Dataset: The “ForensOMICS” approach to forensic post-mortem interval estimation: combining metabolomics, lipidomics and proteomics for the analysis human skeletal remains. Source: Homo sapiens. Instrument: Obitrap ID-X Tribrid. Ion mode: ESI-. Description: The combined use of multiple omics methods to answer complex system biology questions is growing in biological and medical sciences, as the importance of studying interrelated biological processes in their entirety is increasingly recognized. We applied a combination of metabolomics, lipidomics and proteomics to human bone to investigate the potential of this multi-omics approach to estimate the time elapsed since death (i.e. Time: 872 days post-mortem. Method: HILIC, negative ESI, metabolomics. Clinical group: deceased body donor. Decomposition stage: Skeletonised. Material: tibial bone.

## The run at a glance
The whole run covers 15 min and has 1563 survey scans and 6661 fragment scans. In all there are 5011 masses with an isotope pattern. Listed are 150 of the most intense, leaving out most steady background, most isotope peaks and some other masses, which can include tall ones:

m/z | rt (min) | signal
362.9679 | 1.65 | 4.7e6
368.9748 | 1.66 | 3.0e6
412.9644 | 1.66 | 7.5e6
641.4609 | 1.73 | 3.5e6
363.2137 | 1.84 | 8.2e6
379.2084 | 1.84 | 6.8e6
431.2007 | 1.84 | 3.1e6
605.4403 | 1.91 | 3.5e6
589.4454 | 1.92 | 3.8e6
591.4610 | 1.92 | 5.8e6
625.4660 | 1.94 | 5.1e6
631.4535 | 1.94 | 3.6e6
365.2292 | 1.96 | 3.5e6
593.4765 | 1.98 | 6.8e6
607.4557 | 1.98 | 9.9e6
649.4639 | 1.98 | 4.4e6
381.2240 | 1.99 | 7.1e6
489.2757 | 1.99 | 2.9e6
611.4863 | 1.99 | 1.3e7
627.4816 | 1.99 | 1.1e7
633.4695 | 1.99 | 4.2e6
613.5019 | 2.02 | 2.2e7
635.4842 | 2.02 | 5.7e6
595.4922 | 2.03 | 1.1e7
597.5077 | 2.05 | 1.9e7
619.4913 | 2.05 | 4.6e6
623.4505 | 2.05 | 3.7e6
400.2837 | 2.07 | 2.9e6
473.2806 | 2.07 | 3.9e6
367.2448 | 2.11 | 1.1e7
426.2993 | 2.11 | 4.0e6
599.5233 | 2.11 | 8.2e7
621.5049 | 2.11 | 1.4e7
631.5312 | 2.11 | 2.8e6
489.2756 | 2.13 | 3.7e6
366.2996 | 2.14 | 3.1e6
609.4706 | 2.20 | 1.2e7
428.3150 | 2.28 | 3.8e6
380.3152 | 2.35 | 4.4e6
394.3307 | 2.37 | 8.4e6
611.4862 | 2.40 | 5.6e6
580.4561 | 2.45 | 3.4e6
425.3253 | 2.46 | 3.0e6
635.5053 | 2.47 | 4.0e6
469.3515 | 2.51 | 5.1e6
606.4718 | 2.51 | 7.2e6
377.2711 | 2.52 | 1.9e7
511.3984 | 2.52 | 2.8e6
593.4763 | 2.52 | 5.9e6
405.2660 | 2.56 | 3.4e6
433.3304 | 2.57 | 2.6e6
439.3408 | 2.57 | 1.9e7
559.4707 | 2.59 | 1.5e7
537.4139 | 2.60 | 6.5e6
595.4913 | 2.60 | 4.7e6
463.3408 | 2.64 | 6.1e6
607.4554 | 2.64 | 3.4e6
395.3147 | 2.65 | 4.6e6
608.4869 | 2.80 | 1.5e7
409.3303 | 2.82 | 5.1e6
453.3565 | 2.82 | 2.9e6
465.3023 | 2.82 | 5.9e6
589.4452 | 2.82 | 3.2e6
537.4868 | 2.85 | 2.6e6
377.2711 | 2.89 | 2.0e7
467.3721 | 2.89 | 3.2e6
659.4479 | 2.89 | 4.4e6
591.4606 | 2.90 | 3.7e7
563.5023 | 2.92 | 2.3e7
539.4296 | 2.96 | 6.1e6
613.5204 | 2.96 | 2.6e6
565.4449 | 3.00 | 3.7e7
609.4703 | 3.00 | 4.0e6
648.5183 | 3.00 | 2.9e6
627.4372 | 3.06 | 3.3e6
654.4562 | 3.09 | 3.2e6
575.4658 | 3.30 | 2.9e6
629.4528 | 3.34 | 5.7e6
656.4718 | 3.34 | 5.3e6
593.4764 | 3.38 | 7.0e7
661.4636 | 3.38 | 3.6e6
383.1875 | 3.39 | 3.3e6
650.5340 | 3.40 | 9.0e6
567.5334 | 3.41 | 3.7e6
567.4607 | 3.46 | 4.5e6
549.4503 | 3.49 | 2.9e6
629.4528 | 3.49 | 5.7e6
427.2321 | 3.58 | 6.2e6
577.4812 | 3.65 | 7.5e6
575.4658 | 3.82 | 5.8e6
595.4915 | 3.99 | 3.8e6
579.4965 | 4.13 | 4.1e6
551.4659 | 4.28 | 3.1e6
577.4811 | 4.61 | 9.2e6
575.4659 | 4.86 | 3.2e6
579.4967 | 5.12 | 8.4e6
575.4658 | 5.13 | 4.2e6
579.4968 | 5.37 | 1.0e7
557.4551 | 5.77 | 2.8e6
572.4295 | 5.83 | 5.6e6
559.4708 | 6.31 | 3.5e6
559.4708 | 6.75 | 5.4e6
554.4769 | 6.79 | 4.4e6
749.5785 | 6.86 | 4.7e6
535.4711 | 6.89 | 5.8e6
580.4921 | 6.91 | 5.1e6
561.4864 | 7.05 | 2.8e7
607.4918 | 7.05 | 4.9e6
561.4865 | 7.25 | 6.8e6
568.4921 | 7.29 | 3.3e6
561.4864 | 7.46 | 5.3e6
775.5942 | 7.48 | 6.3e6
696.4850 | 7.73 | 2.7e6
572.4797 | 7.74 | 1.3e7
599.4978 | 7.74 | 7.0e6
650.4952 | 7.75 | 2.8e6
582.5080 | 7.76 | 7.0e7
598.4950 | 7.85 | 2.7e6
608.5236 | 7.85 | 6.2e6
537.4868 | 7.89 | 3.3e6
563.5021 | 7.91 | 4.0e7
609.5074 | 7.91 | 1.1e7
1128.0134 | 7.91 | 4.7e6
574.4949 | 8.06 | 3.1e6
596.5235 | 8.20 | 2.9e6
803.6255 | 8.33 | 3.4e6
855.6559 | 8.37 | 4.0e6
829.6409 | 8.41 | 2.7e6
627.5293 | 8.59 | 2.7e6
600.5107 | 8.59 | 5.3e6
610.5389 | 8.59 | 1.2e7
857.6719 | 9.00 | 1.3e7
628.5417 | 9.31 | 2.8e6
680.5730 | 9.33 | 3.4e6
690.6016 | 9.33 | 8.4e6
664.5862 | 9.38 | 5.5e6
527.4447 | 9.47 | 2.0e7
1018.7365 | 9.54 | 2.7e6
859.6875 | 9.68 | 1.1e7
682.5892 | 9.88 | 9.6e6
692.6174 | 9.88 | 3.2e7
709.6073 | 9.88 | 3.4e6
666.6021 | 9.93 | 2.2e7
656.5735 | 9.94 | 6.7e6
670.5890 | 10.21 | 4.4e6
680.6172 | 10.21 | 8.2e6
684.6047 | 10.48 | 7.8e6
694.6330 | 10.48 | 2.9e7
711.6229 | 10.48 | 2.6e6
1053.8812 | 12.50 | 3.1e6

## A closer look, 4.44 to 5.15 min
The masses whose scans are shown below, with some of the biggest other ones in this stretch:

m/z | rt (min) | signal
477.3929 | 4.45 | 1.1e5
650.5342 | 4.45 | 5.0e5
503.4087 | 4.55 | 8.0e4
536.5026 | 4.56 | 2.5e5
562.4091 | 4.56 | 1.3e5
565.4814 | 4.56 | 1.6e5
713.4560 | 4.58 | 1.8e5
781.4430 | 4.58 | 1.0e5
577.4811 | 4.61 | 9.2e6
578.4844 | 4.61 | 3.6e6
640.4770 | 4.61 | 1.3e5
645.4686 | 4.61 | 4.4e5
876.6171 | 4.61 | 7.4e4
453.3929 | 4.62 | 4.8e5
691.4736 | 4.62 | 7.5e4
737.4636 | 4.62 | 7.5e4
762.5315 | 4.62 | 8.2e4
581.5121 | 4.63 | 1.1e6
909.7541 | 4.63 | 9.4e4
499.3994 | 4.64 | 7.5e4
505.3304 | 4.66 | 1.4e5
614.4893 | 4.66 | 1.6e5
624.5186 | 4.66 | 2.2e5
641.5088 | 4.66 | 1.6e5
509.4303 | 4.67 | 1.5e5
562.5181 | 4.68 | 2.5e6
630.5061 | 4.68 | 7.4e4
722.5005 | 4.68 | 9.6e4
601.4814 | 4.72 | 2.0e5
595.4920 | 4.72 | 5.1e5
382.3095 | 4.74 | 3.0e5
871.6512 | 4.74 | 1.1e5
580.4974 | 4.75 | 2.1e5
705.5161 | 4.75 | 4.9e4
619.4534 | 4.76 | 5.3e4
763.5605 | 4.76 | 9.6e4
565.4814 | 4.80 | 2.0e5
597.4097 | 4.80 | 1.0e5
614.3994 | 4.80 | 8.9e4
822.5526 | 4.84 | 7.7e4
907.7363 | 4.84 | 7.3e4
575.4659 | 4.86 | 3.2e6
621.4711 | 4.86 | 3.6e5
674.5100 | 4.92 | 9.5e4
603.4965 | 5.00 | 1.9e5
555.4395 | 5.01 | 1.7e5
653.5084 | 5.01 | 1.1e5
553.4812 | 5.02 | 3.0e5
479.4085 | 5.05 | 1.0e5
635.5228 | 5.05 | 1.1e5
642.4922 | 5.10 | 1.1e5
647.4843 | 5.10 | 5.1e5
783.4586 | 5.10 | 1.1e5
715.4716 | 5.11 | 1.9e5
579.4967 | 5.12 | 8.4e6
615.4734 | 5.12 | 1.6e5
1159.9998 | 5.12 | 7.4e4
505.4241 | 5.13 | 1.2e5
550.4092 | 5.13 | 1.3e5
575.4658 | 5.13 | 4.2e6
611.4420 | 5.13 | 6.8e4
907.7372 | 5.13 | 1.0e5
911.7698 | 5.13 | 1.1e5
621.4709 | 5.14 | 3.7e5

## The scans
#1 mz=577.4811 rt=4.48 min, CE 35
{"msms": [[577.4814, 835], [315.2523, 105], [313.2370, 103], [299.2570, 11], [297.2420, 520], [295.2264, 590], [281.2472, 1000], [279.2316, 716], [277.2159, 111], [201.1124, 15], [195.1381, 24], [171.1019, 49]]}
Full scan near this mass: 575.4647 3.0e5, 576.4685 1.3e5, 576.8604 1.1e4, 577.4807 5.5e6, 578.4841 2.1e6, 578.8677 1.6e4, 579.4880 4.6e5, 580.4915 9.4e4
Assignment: Composition C36H65O5-; not identified further. Class: Fatty Acyls.
Annotated peaks:
  577.4814 precursor
  315.2523 C18H35O4-
  313.2370 C18H33O4-
  297.2420 C18H33O3-
  295.2264 C18H31O3-
  281.2472 C18H33O2-
  279.2316 C18H31O2-
  277.2159 C18H29O2-
  171.1019 C9H15O3-

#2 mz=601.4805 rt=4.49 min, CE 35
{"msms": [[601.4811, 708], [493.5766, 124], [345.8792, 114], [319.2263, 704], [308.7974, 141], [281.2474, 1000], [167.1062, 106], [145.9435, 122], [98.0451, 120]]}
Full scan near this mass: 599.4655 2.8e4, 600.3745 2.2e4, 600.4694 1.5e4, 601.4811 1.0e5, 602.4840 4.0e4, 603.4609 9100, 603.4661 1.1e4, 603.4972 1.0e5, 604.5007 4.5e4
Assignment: Composition C38H65O5-; not identified further.
Annotated peaks:
  601.4811 precursor
  319.2263 C20H31O3-
  281.2474 C18H33O2-
  167.1062 C10H15O2-

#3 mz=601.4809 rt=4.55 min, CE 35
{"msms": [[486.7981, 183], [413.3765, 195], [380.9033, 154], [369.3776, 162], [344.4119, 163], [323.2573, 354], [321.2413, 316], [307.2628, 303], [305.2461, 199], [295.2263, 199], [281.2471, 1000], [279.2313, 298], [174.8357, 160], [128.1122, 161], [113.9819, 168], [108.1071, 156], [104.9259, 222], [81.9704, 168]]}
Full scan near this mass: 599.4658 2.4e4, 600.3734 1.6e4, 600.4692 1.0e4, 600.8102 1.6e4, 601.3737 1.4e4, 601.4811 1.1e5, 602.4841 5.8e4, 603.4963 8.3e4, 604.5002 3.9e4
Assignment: Ion C38H65O5-, likely [M-H]- of C38H66O5; structure open. This scan alone may not settle the call.
Annotated peaks:
  413.3765 C29H49O- (C9H16O4 lost)
  323.2573 C20H35O3-
  321.2413 C20H33O3-
  307.2628 C20H35O2-
  305.2461 C20H33O2-
  295.2263 C18H31O3-
  281.2471 C18H33O2-
  279.2313 C18H31O2-

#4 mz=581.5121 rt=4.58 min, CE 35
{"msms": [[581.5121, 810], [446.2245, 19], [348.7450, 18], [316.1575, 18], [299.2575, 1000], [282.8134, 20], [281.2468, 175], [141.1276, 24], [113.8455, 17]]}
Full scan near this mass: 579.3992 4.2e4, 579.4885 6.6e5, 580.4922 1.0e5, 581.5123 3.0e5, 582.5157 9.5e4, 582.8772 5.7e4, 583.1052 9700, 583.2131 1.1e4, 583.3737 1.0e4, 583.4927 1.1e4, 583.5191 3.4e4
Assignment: Ion formula probably C36H69O5-.
Annotated peaks:
  581.5121 precursor
  299.2575 C18H35O3-
  281.2468 C18H33O2-

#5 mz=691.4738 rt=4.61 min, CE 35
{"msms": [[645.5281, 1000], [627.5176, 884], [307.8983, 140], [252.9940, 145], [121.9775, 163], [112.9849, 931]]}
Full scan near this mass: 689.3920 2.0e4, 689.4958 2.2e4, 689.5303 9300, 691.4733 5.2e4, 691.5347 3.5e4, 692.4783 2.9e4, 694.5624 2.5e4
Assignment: Comes out with scan 1, and together they fit one molecule, C36H66O5, as [M-H]- there and [M+CF3COO]- here. So this ion is probably C38H66F3O7-.

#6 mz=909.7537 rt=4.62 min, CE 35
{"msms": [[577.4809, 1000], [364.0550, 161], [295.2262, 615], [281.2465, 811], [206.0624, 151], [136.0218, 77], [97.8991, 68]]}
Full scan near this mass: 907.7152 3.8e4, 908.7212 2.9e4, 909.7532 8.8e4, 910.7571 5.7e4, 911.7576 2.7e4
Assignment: Ion formula probably C58H101O7-.
Annotated peaks:
  577.4809 C36H65O5-
  295.2262 C18H31O3-
  281.2465 C18H33O2-

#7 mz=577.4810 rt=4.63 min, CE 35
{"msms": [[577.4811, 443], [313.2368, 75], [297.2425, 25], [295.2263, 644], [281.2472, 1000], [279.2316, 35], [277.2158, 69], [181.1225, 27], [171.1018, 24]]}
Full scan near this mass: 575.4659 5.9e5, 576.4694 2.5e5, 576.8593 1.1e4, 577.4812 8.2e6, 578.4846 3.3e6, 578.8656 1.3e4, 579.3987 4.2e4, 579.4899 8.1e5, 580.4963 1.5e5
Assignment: Composition C36H65O5-; not identified further. Class: Fatty Acyls.
Annotated peaks:
  577.4811 precursor
  313.2368 C18H33O4-
  295.2263 C18H31O3-
  281.2472 C18H33O2-
  277.2158 C18H29O2-

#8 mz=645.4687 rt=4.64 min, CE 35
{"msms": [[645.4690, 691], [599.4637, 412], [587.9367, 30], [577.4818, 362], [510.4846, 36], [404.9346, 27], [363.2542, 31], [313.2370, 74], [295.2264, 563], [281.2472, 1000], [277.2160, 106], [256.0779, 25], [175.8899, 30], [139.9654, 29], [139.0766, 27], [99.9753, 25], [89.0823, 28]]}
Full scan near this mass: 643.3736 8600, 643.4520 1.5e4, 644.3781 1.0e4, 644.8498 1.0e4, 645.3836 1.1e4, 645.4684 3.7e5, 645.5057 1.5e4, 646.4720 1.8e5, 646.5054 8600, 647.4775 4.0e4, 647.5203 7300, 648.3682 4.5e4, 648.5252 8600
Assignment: Elutes with scan 1, and the two masses fit one molecule, C36H66O5, as [M-H]- there and [M-H+HCOONa]- here. That would make the ion C37H66NaO7-.
Annotated peaks:
  645.4690 precursor
  599.4637 C36H64NaO5- (CH2O2 lost)

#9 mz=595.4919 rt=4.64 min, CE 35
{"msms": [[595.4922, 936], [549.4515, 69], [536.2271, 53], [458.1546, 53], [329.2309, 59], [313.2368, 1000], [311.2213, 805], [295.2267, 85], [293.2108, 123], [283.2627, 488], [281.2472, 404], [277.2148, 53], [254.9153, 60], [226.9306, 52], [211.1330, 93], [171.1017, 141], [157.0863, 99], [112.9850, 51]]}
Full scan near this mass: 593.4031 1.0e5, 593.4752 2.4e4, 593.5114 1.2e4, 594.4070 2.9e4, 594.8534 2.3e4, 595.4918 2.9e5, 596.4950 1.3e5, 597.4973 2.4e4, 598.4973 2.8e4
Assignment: Composition C36H67O6-; not identified further. Class: Fatty Acyls.
Annotated peaks:
  595.4922 precursor
  549.4515 C34H61O5- (C2H6O lost)
  329.2309 C18H33O5-
  313.2368 C18H33O4-
  311.2213 C18H31O4-
  295.2267 C18H31O3-
  293.2108 C18H29O3-
  283.2627 C18H35O2-
  281.2472 C18H33O2-
  277.2148 C18H29O2-
  211.1330 C12H19O3-
  171.1017 C9H15O3-
  157.0863 C8H13O3-

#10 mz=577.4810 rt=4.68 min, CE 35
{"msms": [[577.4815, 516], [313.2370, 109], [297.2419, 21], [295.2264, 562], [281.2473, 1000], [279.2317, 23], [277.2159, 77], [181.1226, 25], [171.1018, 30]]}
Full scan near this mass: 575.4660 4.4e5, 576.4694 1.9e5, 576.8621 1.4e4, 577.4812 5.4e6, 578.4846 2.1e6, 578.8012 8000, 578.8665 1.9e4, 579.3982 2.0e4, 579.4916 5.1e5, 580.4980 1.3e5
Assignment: Composition C36H65O5-; not identified further. Class: Fatty Acyls.
Annotated peaks:
  577.4815 precursor
  313.2370 C18H33O4-
  295.2264 C18H31O3-
  281.2473 C18H33O2-
  277.2159 C18H29O2-

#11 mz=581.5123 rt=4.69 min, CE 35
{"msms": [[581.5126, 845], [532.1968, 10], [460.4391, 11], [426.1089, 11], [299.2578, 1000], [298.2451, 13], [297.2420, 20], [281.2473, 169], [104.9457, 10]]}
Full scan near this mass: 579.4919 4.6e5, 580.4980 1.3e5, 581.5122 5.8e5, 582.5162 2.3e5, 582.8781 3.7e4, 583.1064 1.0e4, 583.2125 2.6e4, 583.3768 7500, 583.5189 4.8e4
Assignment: Ion C36H69O5-, likely [M-H]- of C36H70O5; structure open. Class: Fatty Acyls.
Annotated peaks:
  581.5126 precursor
  299.2578 C18H35O3-
  281.2473 C18H33O2-
Possible structures for C36H70O5 [M-H]- (probability):
  12-(12-hydroxyoctadecanoyloxy)octadecanoic acid, CCCCCCC(O)CCCCCCCCCCC(=O)OC(CCCCCC)CCCCCCCCCCC(=O)O 0.07
  12-(7-hydroxyoctadecanoyloxy)octadecanoic acid, CCCCCCCCCCCC(O)CCCCCC(=O)OC(CCCCCC)CCCCCCCCCCC(=O)O 0.04
  something else 0.89

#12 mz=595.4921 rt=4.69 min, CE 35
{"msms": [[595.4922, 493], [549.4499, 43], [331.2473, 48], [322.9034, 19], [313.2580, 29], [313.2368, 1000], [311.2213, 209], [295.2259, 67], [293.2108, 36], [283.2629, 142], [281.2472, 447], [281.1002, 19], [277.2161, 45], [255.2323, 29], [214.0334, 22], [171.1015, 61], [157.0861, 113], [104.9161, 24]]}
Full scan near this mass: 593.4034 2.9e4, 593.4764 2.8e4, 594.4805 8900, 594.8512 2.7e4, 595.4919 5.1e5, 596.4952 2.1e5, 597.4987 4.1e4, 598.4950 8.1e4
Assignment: Composition C36H67O6-; not identified further. Class: Fatty Acyls.
Annotated peaks:
  595.4922 precursor
  549.4499 C34H61O5- (C2H6O lost)
  331.2473 C18H35O5-
  313.2368 C18H33O4-
  311.2213 C18H31O4-
  295.2259 C18H31O3-
  283.2629 C18H35O2-
  281.2472 C18H33O2-
  277.2161 C18H29O2-
  171.1015 C9H15O3-
  157.0861 C8H13O3-

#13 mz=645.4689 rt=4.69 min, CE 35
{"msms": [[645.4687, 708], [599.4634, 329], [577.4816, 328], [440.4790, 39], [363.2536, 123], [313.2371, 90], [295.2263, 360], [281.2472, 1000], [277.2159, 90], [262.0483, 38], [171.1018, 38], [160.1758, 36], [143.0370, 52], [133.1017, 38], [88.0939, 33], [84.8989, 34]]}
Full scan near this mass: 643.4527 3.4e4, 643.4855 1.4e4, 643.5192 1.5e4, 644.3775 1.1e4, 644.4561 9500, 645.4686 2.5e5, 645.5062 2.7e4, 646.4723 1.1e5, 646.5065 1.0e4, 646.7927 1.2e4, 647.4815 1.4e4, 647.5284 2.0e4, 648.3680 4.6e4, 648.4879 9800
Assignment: This mass peaks at the same time as that of scan 1, and the two masses fit one molecule, C36H66O5, as [M-H]- there and [M-H+HCOONa]- here. That would make the ion C37H66NaO7-.
Annotated peaks:
  645.4687 precursor
  599.4634 C36H64NaO5- (CH2O2 lost)

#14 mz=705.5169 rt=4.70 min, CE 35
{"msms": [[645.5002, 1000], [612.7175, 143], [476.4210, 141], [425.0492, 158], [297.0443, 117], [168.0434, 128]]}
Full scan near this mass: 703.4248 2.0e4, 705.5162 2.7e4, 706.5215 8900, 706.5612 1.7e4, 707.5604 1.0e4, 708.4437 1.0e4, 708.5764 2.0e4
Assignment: Lipid: SM 31:1;O2 (C36H73N2O6P, [M+HCOO]-).

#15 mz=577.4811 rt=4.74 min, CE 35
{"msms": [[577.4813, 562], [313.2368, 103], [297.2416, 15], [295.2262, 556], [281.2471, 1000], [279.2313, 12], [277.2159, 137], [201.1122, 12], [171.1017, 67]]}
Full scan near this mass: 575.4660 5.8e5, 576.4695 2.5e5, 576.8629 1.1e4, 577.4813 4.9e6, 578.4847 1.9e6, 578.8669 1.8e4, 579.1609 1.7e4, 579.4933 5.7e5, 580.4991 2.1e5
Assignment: Composition C36H65O5-; not identified further. Class: Fatty Acyls.
Annotated peaks:
  577.4813 precursor
  313.2368 C18H33O4-
  295.2262 C18H31O3-
  281.2471 C18H33O2-
  277.2159 C18H29O2-
  171.1017 C9H15O3-

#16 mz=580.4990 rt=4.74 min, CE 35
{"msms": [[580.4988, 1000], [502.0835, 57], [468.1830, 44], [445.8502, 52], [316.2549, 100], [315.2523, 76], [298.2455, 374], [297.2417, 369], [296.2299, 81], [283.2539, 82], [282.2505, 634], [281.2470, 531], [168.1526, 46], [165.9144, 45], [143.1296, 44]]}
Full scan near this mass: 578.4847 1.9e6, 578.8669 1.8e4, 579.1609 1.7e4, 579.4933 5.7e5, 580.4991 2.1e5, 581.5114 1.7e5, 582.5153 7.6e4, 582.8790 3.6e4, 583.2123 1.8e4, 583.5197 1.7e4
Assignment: Ion formula probably C36H67O5-. The selected precursor is its M+1 isotope peak.

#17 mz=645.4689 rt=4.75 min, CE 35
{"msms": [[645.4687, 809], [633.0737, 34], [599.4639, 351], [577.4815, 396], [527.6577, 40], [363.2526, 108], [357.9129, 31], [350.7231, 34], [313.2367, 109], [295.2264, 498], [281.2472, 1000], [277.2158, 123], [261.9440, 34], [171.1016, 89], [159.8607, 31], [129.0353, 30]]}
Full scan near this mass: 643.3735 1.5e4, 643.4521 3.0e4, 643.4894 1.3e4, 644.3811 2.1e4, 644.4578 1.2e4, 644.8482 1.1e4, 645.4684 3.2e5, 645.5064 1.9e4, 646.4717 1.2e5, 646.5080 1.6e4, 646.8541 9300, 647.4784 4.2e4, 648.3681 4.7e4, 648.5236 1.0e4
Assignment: This mass peaks at the same time as that of scan 1, and together they fit one molecule, C36H66O5, as [M-H]- there and [M-H+HCOONa]- here. The ion is then C37H66NaO7-.
Annotated peaks:
  645.4687 precursor
  599.4639 C36H64NaO5- (CH2O2 lost)
  171.1016 C9H15O3-

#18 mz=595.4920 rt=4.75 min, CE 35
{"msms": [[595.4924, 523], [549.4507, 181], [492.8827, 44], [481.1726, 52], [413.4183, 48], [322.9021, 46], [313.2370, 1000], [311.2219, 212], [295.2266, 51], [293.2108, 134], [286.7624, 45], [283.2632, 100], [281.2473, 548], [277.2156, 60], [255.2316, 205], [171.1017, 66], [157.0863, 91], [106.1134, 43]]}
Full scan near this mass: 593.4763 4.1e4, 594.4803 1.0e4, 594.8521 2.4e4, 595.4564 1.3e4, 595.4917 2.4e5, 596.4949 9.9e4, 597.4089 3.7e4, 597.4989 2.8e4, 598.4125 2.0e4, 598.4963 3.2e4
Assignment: Composition C36H67O6-; not identified further. Class: Fatty Acyls.
Annotated peaks:
  595.4924 precursor
  549.4507 C34H61O5- (C2H6O lost)
  313.2370 C18H33O4-
  311.2219 C18H31O4-
  295.2266 C18H31O3-
  293.2108 C18H29O3-
  283.2632 C18H35O2-
  281.2473 C18H33O2-
  277.2156 C18H29O2-
  255.2316 C16H31O2-
  171.1017 C9H15O3-
  157.0863 C8H13O3-

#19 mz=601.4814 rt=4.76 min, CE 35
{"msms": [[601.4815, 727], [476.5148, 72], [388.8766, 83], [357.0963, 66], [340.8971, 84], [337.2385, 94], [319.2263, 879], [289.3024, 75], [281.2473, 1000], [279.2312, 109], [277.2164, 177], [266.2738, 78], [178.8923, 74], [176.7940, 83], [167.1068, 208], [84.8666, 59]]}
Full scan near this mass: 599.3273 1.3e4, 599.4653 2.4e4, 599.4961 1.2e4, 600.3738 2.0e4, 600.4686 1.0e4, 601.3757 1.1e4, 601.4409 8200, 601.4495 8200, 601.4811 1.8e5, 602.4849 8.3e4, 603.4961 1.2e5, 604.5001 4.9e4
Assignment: Composition C38H65O5-; not identified further.
Annotated peaks:
  601.4815 precursor
  337.2385 C20H33O4-
  319.2263 C20H31O3-
  281.2473 C18H33O2-
  279.2312 C18H31O2-
  277.2164 C18H29O2-
  167.1068 C10H15O2-

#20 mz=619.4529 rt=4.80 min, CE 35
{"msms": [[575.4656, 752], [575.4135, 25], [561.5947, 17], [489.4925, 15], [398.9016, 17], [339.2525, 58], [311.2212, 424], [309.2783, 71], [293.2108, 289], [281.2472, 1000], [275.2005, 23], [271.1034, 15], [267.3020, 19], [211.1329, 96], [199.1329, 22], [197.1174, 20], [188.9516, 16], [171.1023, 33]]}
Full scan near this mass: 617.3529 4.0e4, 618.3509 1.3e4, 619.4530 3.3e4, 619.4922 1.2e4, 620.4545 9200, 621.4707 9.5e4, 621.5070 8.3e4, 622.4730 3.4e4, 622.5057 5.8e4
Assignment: Ion formula probably C37H63O7-. Another ion of the same compound would help confirm this.
Annotated peaks:
  575.4656 C36H63O5- (CO2 lost)
  339.2525 C20H35O4-
  311.2212 C18H31O4-
  309.2783 C20H37O2-
  293.2108 C18H29O3-
  281.2472 C18H33O2-
  211.1329 C12H19O3-

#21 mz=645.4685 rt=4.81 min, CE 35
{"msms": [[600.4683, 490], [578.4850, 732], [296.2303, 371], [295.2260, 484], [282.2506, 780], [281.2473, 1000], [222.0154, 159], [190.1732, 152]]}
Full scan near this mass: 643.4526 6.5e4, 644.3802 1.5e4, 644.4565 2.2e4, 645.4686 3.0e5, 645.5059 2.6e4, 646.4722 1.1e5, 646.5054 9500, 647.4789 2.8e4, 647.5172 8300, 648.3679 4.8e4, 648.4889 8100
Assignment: This mass peaks at the same time as that of scan 1, and the two masses fit one molecule, C36H66O5, as [M-H]- there and [M-H+HCOONa]- here. So this ion is probably C37H66NaO7-.

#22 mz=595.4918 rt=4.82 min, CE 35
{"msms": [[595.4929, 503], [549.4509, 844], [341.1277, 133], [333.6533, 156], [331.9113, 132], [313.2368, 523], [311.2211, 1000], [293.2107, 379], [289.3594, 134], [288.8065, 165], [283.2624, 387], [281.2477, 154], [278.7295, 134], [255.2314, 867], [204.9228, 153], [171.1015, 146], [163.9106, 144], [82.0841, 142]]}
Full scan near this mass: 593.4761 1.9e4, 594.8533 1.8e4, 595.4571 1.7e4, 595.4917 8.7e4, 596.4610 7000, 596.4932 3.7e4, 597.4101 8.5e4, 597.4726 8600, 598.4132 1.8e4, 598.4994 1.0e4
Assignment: Ion formula probably C36H67O6-.
Annotated peaks:
  595.4929 precursor
  549.4509 C34H61O5- (C2H6O lost)
  313.2368 C18H33O4-
  311.2211 C18H31O4-
  293.2107 C18H29O3-
  283.2624 C18H35O2-
  281.2477 C18H33O2-
  255.2314 C16H31O2-
  171.1015 C9H15O3-

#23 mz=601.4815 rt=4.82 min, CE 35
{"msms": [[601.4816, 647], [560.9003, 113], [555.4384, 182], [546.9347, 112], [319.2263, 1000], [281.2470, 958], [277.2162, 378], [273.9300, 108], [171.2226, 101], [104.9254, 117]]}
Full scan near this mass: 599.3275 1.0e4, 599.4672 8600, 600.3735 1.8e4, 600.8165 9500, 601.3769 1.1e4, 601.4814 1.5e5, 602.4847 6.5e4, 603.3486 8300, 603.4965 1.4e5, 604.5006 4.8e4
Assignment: Composition C38H65O5-; not identified further.
Annotated peaks:
  601.4816 precursor
  555.4384 C36H59O4- (C2H6O lost)
  319.2263 C20H31O3-
  281.2470 C18H33O2-
  277.2162 C18H29O2-

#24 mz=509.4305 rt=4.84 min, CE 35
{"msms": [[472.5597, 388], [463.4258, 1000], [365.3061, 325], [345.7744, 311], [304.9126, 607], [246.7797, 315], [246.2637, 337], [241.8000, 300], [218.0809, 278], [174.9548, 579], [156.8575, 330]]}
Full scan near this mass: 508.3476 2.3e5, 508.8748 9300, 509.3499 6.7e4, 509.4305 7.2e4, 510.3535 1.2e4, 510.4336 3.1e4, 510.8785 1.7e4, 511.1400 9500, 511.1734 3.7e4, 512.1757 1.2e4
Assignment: Ion formula probably C35H57O2-. Another ion of the same compound would help confirm this. Some main peaks are unassigned, so the spectrum may be mixed. The spectrum may be mixed.

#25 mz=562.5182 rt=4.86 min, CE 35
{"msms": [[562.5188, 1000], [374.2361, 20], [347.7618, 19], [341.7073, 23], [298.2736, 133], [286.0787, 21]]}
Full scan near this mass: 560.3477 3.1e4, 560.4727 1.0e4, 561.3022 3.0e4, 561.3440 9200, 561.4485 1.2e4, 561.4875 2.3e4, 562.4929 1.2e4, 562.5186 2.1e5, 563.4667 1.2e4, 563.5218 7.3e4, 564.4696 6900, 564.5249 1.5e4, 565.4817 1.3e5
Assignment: Ion formula probably C36H68NO3-. This scan alone may not settle the call.
Annotated peaks:
  562.5188 precursor
  298.2736 C18H36NO2-

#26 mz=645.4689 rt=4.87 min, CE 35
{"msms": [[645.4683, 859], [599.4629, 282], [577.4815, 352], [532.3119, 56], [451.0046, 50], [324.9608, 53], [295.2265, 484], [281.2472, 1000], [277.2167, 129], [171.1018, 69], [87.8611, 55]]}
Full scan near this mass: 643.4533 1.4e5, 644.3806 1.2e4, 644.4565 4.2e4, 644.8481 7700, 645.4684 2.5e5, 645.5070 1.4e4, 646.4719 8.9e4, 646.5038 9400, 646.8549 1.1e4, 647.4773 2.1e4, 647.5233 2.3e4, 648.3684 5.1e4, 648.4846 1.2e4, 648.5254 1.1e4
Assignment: This mass peaks at the same time as that of scan 1, and the two masses fit one molecule, C36H66O5, as [M-H]- there and [M-H+HCOONa]- here. The ion is then C37H66NaO7-.
Annotated peaks:
  645.4683 precursor
  599.4629 C36H64NaO5- (CH2O2 lost)
  277.2167 C18H29O2-
  171.1018 C9H15O3-

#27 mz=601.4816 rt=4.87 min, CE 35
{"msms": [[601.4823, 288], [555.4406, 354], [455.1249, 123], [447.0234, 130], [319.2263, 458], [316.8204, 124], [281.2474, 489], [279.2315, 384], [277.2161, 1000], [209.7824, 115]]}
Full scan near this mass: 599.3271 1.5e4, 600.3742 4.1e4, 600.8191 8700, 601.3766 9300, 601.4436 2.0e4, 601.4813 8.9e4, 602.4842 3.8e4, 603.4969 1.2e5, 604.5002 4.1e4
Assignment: Composition C38H65O5-; not identified further. This scan alone may not settle the call.
Annotated peaks:
  601.4823 precursor
  555.4406 C36H59O4- (C2H6O lost)
  319.2263 C20H31O3-
  281.2474 C18H33O2-
  279.2315 C18H31O2-
  277.2161 C18H29O2-

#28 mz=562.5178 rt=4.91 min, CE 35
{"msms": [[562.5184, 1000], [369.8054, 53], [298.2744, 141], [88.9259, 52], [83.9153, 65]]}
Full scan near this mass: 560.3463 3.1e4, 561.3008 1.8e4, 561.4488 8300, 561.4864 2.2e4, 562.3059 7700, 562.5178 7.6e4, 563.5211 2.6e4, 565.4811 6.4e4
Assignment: Ion formula probably C36H68NO3-. This scan alone may not settle the call.

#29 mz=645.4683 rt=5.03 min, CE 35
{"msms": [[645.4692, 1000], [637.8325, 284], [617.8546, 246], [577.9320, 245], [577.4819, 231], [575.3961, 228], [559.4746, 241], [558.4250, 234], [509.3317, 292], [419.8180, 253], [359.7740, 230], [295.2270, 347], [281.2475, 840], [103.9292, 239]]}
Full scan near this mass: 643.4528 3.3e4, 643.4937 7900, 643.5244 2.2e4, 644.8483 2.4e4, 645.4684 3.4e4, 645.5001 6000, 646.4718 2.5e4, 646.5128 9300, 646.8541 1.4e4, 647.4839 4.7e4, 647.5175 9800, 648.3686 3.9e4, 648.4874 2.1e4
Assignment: This mass peaks at the same time as that of scan 1, and the two masses fit one molecule, C36H66O5, as [M-H]- there and [M-H+HCOONa]- here. So this ion is probably C37H66NaO7-.
Annotated peaks:
  645.4692 precursor
  575.3961 C32H56NaO7- (C5H10 lost)
  559.4746 C36H63O4- (CH3NaO3 lost)

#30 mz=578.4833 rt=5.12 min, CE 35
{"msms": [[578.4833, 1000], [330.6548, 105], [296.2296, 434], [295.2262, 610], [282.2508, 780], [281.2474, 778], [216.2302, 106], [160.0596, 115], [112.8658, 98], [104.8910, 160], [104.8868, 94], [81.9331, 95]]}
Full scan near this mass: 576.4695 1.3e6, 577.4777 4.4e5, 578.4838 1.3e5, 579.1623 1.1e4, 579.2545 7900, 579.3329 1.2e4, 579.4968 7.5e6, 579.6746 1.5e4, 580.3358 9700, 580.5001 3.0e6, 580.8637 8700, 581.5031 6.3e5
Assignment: Ion formula probably C36H65O5-. The selected precursor is its M+1 isotope peak.

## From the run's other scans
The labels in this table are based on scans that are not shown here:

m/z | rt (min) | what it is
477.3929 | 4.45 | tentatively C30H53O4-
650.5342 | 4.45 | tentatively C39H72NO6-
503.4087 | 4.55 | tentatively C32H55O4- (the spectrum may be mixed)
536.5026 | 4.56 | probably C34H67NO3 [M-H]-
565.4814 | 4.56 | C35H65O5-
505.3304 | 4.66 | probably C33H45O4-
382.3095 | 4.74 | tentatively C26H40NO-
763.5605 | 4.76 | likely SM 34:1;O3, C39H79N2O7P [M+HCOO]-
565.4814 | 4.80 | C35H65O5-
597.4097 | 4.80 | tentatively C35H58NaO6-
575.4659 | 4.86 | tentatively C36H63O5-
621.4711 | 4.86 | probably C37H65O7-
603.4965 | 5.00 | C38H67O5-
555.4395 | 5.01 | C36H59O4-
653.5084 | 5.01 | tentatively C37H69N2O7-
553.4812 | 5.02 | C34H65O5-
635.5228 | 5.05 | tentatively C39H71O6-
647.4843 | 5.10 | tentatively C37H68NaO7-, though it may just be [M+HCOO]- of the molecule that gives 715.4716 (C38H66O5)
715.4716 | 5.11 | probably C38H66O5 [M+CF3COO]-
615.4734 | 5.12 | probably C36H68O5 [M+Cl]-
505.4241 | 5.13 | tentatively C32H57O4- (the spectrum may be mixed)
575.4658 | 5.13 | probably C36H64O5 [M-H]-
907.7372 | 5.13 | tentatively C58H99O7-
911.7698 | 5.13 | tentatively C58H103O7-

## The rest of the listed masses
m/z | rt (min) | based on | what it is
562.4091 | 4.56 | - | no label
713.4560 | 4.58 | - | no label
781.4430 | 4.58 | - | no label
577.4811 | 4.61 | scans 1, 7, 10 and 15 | C36H65O5-, which with 640.4770, 645.4686 and 691.4736 fits [M-H]- of C36H66O5
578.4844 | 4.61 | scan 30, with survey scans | probably an isotope peak of 577.4811
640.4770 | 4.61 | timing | probably [M+NO3]- of the molecule that gives 577.4811 (C36H66O5)
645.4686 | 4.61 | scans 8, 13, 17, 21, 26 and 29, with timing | probably [M-H+HCOONa]- of the molecule that gives 577.4811 (C36H66O5)
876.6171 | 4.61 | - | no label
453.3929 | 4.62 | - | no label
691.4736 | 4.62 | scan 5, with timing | probably [M+CF3COO]- of the molecule that gives 577.4811 (C36H66O5)
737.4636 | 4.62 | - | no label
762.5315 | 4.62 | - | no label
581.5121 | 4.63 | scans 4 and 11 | probably C36H70O5 [M-H]-
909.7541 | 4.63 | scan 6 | tentatively C58H101O7-
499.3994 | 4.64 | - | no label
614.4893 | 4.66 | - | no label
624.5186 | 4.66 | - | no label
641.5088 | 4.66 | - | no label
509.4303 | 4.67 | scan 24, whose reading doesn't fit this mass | no label
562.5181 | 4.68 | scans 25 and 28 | tentatively C36H68NO3-
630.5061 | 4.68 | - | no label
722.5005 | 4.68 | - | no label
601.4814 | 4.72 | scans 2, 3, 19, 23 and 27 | probably C38H66O5 [M-H]-
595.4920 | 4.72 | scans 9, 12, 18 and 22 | C36H67O6-
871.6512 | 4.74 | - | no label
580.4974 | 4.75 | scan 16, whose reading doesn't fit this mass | no label
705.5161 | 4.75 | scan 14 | SM 31:1;O2, C36H73N2O6P [M+HCOO]-
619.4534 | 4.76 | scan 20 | tentatively C37H63O7-
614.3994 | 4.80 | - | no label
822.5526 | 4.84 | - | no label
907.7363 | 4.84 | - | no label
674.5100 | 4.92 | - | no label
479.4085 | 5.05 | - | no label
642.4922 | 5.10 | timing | probably [M+NO3]- of the molecule that gives 615.4734 (C36H68O5)
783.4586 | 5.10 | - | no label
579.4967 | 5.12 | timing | probably [M-H]- of the molecule that gives 615.4734 (C36H68O5)
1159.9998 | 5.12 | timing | probably [2M-H]- of the molecule that gives 615.4734 (C36H68O5)
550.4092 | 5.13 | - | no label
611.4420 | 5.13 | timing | probably [M+Cl]- of the molecule that gives 575.4658 (C36H64O5)
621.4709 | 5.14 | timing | probably [M+HCOO]- of the molecule that gives 575.4658 (C36H64O5)

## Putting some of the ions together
- At 4.61 min, 4 masses probably come from one molecule, C36H66O5: 577.4811 [M-H]-, 640.4770 [M+NO3]-, 645.4686 [M-H+HCOONa]- and 691.4736 [M+CF3COO]-.
- At 5.12 min, 4 masses probably come from one molecule, C36H68O5: 615.4734 [M+Cl]-, 579.4967 [M-H]-, 642.4922 [M+NO3]- and 1159.9998 [2M-H]-.
- At 5.13 min, 3 masses probably come from one molecule, C36H64O5: 575.4658 [M-H]-, 621.4709 [M+HCOO]- and 611.4420 [M+Cl]-.